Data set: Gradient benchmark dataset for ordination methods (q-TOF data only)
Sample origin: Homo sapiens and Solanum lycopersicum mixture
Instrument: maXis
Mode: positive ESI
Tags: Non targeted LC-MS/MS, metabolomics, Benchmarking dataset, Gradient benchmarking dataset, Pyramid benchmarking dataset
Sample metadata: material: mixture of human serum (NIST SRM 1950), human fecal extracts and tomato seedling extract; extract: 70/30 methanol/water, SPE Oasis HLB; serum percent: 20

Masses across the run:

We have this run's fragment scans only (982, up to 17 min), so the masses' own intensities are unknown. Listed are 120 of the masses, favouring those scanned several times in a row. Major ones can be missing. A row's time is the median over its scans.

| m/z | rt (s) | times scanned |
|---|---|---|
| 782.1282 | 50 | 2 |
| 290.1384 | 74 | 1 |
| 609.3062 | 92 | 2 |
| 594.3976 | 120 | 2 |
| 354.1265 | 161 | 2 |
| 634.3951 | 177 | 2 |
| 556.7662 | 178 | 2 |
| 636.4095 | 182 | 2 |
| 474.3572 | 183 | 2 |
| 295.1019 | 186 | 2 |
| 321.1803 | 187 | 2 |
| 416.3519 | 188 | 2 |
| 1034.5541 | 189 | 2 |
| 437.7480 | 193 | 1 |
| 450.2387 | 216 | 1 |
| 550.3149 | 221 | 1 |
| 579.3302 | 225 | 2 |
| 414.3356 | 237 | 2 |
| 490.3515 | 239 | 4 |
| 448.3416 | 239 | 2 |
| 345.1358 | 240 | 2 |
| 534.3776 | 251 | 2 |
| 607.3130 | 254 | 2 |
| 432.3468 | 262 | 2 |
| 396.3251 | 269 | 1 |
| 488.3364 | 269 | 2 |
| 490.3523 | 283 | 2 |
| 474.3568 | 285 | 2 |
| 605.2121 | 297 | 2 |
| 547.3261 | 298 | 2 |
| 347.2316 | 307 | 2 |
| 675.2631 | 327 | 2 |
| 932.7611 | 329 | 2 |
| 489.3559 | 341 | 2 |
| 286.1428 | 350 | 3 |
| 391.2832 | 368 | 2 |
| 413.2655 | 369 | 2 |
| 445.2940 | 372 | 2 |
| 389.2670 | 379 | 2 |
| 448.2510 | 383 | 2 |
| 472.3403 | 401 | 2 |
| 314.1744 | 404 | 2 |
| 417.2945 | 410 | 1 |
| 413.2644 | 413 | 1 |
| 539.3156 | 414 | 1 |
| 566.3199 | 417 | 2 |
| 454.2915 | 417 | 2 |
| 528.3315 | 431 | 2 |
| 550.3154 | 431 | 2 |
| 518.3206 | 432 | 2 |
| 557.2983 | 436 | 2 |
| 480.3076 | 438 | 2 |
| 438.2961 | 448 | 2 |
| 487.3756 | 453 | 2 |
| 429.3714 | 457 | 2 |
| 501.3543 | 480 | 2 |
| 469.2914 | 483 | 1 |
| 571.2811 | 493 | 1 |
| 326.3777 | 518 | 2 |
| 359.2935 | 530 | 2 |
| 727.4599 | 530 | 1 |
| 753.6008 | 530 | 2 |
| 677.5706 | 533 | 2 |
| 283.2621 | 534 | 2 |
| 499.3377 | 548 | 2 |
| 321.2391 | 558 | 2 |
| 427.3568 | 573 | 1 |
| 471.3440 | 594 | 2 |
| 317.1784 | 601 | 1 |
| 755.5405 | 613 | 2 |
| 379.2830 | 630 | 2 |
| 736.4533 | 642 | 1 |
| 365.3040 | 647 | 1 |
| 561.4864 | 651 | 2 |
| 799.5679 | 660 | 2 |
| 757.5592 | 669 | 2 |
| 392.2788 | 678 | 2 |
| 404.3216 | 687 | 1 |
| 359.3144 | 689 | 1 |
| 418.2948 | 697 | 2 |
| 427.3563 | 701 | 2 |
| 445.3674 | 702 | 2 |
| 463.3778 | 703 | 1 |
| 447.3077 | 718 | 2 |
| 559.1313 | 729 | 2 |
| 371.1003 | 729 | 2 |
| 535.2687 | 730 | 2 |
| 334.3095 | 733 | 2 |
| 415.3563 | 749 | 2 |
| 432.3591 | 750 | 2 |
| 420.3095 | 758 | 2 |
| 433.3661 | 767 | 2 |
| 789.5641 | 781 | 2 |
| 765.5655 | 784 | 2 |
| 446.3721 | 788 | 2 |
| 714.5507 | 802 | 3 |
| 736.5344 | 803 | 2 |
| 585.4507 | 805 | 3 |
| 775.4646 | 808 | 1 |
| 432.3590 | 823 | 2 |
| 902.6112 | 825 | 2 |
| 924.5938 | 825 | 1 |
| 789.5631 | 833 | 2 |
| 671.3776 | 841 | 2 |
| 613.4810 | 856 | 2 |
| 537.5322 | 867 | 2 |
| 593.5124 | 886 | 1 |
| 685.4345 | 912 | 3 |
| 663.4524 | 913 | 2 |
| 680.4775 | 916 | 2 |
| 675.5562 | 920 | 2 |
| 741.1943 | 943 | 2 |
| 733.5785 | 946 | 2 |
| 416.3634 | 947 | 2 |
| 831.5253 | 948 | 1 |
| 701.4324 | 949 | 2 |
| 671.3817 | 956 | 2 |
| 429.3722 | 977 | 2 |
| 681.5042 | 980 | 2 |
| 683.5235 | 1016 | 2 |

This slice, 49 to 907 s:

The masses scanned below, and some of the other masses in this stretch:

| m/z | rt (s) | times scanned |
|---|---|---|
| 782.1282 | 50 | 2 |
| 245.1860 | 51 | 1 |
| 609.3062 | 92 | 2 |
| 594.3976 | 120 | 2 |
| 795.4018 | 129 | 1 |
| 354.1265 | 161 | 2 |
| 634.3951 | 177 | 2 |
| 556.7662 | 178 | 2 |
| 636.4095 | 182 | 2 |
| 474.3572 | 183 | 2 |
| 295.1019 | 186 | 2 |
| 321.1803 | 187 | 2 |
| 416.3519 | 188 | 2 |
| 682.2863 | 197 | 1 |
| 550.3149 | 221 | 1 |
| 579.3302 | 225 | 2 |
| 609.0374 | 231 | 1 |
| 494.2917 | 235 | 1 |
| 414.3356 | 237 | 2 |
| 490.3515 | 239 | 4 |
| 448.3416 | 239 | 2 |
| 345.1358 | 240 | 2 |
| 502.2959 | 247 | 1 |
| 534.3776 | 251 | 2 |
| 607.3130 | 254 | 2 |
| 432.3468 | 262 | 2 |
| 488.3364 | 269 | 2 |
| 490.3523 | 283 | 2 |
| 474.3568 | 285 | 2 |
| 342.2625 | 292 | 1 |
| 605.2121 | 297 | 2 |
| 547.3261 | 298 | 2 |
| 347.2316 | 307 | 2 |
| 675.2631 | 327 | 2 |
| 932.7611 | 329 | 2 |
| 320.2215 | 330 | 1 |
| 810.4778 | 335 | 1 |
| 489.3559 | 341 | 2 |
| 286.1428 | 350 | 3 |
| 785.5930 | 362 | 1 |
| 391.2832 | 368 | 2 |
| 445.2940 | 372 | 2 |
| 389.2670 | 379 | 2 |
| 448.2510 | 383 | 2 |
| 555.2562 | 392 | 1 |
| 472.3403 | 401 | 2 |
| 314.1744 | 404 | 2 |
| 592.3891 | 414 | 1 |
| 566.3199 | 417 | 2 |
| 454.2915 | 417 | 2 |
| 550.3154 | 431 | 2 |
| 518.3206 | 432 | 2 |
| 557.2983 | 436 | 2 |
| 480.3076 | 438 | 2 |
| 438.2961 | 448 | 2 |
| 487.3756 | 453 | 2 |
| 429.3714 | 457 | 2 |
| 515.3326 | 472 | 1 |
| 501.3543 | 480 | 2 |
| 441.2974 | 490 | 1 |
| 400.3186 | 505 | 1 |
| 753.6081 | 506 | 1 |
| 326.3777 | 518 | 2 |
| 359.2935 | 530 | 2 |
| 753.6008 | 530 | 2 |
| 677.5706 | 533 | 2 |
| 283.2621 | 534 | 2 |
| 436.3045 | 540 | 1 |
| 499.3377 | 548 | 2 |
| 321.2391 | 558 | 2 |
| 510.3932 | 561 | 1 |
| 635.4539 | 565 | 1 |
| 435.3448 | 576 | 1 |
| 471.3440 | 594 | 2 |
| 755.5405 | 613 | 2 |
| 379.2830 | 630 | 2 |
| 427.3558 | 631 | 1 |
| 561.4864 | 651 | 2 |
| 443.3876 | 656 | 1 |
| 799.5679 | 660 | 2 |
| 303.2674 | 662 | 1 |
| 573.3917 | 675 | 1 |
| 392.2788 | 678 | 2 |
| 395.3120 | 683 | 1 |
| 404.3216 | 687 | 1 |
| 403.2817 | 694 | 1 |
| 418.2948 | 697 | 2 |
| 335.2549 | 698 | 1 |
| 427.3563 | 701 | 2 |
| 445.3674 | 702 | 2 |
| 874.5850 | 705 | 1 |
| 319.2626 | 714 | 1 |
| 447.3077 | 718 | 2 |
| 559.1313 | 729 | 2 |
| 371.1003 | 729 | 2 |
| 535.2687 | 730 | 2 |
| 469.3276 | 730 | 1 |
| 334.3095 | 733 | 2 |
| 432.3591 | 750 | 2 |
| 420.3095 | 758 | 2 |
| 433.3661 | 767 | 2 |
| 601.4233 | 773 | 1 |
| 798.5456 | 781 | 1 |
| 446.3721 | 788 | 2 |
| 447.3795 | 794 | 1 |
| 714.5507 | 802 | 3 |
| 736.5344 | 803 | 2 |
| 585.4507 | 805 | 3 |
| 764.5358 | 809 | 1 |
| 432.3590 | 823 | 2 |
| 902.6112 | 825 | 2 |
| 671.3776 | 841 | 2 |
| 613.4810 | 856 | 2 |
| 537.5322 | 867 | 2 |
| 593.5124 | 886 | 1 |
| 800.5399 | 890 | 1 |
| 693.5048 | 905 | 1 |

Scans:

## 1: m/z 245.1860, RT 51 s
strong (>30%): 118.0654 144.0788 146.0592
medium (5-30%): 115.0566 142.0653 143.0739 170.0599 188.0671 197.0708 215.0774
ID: Unassigned.

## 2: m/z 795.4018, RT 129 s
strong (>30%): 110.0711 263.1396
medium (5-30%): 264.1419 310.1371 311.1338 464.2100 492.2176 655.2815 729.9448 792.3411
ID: Low-mass fragments fit 110.0711 C5H8N3+.

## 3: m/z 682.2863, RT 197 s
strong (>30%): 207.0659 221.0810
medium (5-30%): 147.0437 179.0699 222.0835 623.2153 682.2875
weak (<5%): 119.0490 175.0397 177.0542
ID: Best ion formula, uncertain: C37H40N5O8+. Another ion of the same compound would help confirm this. Confidence 0.53.

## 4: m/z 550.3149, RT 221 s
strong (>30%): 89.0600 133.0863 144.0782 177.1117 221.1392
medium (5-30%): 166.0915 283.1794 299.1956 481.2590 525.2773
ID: Low-mass fragments fit 133.0863 C6H13O3+, 89.0600 C4H9O2+.

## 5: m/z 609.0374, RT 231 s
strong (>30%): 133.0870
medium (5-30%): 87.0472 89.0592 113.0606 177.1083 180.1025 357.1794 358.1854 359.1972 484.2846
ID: Low-mass fragments fit 89.0592 C4H9O2+.

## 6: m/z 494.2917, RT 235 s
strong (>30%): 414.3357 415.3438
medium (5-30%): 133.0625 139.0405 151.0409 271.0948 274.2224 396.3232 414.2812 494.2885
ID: Likely formula C27H43NO5S ([M+H]+, ion C27H44NO5S+). This scan alone may not settle the call. Confidence 0.76.

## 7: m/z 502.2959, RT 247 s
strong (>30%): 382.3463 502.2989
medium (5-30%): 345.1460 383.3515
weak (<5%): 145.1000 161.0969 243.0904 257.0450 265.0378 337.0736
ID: Best ion formula, uncertain: C27H45NNaO4S+. Another ion of the same compound would help confirm this.

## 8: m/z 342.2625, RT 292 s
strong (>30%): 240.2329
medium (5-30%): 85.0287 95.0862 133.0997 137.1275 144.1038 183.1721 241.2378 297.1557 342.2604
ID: Composition C19H36NO4+; not identified further. Confidence 0.97. Likely class: Fatty Acyls. This scan alone may not settle the call.

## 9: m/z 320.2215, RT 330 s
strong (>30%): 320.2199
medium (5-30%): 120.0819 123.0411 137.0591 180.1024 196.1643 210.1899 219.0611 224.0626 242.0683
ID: Peaks explained: 180.1024 C10H14NO2+, 137.0591 C8H9O2+. Best ion formula, uncertain: C19H30NO3+.

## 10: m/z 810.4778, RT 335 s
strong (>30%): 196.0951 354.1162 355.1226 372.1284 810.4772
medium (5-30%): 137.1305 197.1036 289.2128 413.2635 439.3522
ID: No confident match or formula.

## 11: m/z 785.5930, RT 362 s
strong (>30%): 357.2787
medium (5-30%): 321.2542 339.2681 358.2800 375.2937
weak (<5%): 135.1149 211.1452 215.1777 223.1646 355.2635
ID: Composition C48H81O8+; not identified further. This scan alone may not settle the call. Confidence 0.97.

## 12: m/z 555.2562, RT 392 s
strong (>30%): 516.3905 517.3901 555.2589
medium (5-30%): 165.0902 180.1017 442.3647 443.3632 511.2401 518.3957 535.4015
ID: No confident match or formula.

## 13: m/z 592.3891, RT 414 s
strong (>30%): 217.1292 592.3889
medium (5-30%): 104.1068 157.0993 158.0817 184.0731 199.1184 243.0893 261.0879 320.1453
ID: Low-mass fragments fit 158.0817 C7H12NO3+, 104.1068 C5H14NO+.

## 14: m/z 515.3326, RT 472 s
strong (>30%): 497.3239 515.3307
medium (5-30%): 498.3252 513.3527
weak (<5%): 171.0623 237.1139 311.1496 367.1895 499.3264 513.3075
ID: Peaks explained: 497.3239 C29H46NaO5+, 311.1496 C16H23O6+, 171.0623 C6H12NaO4+. Likely formula C29H48O6 ([M+Na]+, ion C29H48NaO6+). Confidence 0.94.

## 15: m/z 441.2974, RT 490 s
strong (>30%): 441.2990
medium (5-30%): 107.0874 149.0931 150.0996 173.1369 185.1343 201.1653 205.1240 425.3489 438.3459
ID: Tentatively Maxacalcitol, C=C1C(=CC=C2CCCC3(C)C2CCC3C(C)OCCC(C)(C)O)CC(O)CC1O (C26H42O4, [M+Na]+).

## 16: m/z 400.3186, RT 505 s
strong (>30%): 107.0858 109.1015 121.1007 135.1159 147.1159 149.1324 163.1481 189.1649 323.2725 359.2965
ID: Assigned ions: 323.2725 C24H35+, 163.1481 C12H19+, 149.1324 C11H17+, 135.1159 C10H15+, 121.1007 C9H13+, 107.0858 C8H11+. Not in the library, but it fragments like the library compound (CC(CCC(=O)O)C1CCC2C3CCC4CC(NCC(=O)O)CCC4(C)C3CCC12C) offset by -34.0055 = -H2O2. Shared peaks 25, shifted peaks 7. Ion C26H42NO2+, neutral C26H41NO2. The scaffold is a hypothesis.

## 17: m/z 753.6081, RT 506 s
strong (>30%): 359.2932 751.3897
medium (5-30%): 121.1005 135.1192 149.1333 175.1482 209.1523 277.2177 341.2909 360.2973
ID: Low-mass fragments fit 121.1005 C9H13+.

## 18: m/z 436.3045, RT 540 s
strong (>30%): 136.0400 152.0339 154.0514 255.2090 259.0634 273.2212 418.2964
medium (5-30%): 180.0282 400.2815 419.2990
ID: Fragment formulas: 418.2964 C25H40NO4+, 152.0339 C7H6NO3+, 136.0400 C7H6NO2+. Likely formula C25H41NO5 ([M+H]+, ion C25H42NO5+). Confidence 0.97. Likely class: Benzene and substituted derivatives.
Candidates for C25H41NO5 [M+H]+, with the chance of each:
- CCCCCCC(O)CCCCCCCCCCC(=O)Nc1ccc(O)c(C(=O)O)c1 (in silico) 0.21
- none of these 0.79

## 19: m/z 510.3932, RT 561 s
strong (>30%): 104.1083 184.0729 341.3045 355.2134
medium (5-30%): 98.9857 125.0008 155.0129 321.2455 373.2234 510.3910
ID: Assigned product ions: 341.3045 C21H41O3+, 184.0729 C5H15NO4P+. Likely formula C26H56NO6P ([M+H]+, ion C26H57NO6P+). Confidence 0.93. Likely class: Glycerophospholipids.

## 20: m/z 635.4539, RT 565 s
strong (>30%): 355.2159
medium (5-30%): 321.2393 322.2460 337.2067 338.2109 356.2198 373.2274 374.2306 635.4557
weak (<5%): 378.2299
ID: Candidate ion formulas, none certain: C36H64N2O5P+ 0.08.

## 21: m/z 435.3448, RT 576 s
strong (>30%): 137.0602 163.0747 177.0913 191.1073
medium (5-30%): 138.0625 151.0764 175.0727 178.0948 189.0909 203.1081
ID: Fragments: 177.0913 C11H13O2+, 137.0602 C8H9O2+. Likely formula C27H46O4 ([M+H]+, ion C27H47O4+). Confidence 0.93.

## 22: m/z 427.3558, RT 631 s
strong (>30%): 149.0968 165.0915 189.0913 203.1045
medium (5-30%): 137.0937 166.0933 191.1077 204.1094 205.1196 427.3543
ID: Composition C29H47O2+; not identified further. Another ion of the same compound would help confirm this. Confidence 0.93.

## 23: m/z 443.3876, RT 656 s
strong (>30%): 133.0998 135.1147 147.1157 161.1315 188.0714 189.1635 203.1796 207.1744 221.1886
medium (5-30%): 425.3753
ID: Composition C30H51O2+; not identified further. Confidence 1.00. Likely class: Prenol lipids.

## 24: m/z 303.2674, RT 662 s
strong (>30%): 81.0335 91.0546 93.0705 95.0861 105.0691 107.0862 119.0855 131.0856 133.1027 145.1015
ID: Assigned product ions: 105.0691 C8H9+, 95.0861 C7H11+, 91.0546 C7H7+. Composition C21H35O+; not identified further. Confidence 0.99.

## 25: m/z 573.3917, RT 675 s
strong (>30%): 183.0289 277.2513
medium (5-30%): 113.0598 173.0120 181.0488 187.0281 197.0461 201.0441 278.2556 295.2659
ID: Low-mass fragments fit 113.0598 C6H9O2+.

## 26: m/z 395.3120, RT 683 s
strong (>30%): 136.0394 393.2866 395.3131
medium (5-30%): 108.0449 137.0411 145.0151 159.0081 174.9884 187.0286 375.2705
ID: Low-mass fragments fit 108.0449 C6H6NO+.

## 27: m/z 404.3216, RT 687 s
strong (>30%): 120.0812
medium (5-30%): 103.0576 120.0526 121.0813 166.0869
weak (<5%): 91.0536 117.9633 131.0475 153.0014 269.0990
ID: Low-mass fragments fit 166.0869 C9H12NO2+, 120.0812 C8H10N+.

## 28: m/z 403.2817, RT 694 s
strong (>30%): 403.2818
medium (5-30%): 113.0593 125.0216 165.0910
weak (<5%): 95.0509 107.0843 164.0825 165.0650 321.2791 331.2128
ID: Not annotated.

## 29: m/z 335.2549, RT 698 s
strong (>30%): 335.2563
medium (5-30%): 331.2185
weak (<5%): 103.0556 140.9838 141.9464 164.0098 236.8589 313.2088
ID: Composition C19H36NaO3+; not identified further. Another ion of the same compound would help confirm this.

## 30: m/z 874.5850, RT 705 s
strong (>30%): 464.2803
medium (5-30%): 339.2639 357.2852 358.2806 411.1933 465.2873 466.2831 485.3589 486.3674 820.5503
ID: Likely formula C50H83NO9S ([M+H]+, ion C50H84NO9S+). Confidence 0.84. Likely class: Steroids and steroid derivatives. This scan alone may not settle the call.
Candidates for C50H83NO9S [M+H]+, with the chance of each:
- CC(CCC(=O)OC1CCC2(C)C(CCC3C2CC(O)C2(C)C(C(C)CCC(=O)NCCS(=O)(=O)O)CCC32)C1)C1CCC2C3C(O)CC4CC(O)CCC4(C)C3CCC12C 0.17
- CC(CCC(=O)OC1CCC2(C)C(C1)CC(O)C1C2CCC2(C)C(C(C)CCC(=O)NCCS(=O)(=O)O)CCC12)C1CCC2C3C(O)CC4CC(O)CCC4(C)C3CCC12C 0.13
- CC(CCC(=O)OC1CCC2(C)C(CCC3C2CC(O)C2(C)C(C(C)CCC(=O)NCCS(=O)(=O)O)CCC32)C1)C1CCC2C3CCC4CC(O)CCC4(C)C3CC(O)C12C (in silico) 0.03
- none of these 0.67

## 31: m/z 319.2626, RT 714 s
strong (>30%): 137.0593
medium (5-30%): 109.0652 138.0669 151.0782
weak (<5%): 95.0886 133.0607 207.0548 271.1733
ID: Fragment formulas: 137.0593 C8H9O2+, 109.0652 C7H9O+. Likely formula C21H34O2 ([M+H]+, ion C21H35O2+). Confidence 0.77.
Candidates for C21H34O2 [M+H]+, with the chance of each:
- CCCCCCCCCCCCCCC1=CC(=O)C(C)=CC1=O (in silico) 0.12
- CCCCCCCCCCCCCCC1=CC(=O)C=C(C)C1=O (in silico) 0.03
- none of these 0.85

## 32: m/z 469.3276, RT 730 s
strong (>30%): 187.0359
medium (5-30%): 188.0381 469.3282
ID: Candidate ion formulas, none certain: C23H50O7P+ 0.32.

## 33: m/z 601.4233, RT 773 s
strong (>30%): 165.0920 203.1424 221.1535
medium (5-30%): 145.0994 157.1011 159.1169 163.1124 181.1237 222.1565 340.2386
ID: Assigned ions: 221.1535 C14H21O2+, 203.1424 C14H19O+, 159.1169 C12H15+, 157.1011 C12H13+. Composition C40H57O4+; not identified further. Confidence 1.00. Likely class: Prenol lipids.

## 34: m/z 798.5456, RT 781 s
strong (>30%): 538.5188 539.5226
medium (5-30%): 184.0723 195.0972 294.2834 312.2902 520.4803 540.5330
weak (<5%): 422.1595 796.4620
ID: Likely formula C40H80NO12P ([M+H]+, ion C40H81NO12P+). Confidence 0.97. Likely class: Sphingolipids.

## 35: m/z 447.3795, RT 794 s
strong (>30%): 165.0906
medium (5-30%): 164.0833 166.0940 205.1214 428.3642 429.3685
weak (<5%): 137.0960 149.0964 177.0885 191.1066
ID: Candidate ion formulas, none certain: C27H52NaO3+ 0.10.

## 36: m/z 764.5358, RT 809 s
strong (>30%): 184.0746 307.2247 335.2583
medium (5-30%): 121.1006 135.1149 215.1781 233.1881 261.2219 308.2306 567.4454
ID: Low-mass fragments fit 121.1006 C9H13+.

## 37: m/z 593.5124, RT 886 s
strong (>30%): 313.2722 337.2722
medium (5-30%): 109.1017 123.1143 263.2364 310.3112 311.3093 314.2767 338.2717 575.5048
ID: Assigned ions: 337.2722 C21H37O3+, 313.2722 C19H37O3+, 263.2364 C18H31O+. Likely formula C37H68O5 ([M+H]+, ion C37H69O5+). Confidence 0.95. Likely class: Glycerolipids.

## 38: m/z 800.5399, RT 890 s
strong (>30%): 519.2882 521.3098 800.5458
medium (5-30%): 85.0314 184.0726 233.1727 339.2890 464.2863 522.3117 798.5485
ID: Assigned ions: 339.2890 C21H39O3+, 184.0726 C5H15NO4P+. Best ion formula, uncertain: C43H79NO10P+.

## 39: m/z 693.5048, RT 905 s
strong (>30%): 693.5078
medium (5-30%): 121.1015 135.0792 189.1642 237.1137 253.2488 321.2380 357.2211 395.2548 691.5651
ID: Likely formula C42H70O6 ([M+Na]+, ion C42H70NaO6+). Confidence 0.89. Likely class: Steroids and steroid derivatives. Another ion of the same compound would help confirm this.

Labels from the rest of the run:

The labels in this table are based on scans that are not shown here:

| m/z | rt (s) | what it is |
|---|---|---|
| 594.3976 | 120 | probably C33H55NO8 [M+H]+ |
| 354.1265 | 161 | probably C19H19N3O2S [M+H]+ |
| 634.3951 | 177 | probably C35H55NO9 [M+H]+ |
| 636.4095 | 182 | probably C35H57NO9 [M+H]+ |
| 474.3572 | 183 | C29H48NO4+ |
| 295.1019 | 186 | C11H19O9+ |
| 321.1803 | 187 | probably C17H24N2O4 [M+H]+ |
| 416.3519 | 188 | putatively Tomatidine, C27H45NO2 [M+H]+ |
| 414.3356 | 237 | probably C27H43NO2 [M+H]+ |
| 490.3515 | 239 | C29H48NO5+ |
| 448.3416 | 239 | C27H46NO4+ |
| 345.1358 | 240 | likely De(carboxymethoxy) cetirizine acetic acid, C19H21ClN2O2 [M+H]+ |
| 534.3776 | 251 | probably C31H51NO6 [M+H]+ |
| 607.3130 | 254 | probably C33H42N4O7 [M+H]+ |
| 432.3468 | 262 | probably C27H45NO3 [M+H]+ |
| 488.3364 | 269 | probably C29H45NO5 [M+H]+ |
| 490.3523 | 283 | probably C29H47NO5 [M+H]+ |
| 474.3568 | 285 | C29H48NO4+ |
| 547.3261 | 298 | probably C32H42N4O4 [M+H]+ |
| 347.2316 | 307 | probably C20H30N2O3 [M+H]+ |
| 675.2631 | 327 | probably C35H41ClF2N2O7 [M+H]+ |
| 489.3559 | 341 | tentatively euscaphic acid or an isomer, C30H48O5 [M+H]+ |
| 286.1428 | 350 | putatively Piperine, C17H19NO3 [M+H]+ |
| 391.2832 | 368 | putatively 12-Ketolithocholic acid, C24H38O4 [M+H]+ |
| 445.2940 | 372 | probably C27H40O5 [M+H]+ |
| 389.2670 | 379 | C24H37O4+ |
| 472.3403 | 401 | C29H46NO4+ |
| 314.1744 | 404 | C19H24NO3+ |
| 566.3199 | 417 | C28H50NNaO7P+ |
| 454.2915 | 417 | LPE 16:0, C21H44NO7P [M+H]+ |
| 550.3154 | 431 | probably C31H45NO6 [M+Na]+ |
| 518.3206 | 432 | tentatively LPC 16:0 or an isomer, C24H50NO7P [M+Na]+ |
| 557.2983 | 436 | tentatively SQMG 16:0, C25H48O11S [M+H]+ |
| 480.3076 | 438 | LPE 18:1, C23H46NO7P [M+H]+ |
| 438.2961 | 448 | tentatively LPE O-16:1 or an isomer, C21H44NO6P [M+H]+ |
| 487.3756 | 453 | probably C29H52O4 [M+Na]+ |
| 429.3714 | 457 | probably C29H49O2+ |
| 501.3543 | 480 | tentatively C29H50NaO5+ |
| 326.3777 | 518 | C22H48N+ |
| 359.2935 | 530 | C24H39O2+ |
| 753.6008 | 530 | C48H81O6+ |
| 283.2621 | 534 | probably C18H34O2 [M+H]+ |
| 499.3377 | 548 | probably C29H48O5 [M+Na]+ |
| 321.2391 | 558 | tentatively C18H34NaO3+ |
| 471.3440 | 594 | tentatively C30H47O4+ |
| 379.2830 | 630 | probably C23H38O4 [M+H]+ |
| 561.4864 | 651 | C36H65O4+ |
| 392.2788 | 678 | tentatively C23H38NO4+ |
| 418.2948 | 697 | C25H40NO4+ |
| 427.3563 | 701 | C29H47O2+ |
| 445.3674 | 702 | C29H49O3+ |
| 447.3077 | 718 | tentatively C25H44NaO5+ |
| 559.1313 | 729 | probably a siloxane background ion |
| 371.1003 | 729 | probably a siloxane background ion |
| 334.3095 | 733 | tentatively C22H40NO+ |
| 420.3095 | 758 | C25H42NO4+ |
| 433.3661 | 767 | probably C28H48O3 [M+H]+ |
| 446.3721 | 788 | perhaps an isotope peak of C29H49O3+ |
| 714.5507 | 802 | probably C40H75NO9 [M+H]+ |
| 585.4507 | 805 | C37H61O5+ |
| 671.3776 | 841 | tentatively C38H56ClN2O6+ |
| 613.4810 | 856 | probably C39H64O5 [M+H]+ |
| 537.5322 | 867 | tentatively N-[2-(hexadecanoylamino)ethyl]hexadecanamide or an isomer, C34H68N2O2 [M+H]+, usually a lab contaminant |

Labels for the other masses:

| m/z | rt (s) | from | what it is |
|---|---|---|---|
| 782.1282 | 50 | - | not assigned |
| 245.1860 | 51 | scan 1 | not assigned |
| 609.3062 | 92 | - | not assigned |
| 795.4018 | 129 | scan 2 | not assigned |
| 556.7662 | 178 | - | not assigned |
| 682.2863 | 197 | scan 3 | tentatively C37H40N5O8+ |
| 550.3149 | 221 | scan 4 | not assigned |
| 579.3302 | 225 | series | probably a PEG-type polymer or detergent, in a series with steps of C2H4O |
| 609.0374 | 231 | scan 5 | not assigned |
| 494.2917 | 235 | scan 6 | probably C27H43NO5S [M+H]+ |
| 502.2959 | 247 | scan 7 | tentatively C27H45NNaO4S+ |
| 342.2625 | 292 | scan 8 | probably C19H36NO4+ |
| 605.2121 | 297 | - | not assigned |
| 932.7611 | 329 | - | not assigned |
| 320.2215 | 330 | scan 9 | tentatively C19H30NO3+ |
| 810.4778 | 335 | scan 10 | not assigned |
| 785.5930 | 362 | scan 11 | probably C48H81O8+ |
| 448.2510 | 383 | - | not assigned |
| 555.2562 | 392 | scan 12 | not assigned |
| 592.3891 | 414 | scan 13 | not assigned |
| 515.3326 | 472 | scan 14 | probably C29H48O6 [M+Na]+ |
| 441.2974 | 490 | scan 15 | tentatively Maxacalcitol, C26H42O4 [M+Na]+ |
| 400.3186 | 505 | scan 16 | C26H42NO2+ |
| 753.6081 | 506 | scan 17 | not assigned |
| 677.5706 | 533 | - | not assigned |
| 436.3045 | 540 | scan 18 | probably C25H41NO5 [M+H]+ |
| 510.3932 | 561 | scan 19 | probably C26H56NO6P [M+H]+ |
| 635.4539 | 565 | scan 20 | not assigned |
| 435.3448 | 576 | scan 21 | probably C27H46O4 [M+H]+ |
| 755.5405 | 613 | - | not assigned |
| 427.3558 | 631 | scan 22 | probably C29H47O2+ |
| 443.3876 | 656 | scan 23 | C30H51O2+ |
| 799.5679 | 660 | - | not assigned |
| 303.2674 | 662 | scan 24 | C21H35O+ |
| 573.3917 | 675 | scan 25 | not assigned |
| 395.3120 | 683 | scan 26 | not assigned |
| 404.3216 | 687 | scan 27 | not assigned |
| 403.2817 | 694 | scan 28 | not assigned |
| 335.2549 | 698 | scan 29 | probably C19H36NaO3+ |
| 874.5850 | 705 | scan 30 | probably C50H83NO9S [M+H]+ |
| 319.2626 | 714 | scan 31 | probably C21H34O2 [M+H]+ |
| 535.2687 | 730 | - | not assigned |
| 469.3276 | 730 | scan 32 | not assigned |
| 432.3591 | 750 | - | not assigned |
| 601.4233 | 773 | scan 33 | C40H57O4+ |
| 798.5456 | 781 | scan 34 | probably C40H80NO12P [M+H]+ |
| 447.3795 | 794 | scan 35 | not assigned |
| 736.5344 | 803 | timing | probably [M+Na]+ of the molecule that gives 714.5507 (C40H75NO9) |
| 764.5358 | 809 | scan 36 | not assigned |
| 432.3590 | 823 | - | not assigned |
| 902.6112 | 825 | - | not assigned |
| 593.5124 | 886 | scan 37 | probably C37H68O5 [M+H]+ |
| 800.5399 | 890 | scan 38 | tentatively C43H79NO10P+ |
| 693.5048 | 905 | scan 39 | probably C42H70O6 [M+Na]+ |

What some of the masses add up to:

- At 802 s, 2 masses probably come from one molecule, C40H75NO9: 714.5507 [M+H]+ and 736.5344 [M+Na]+.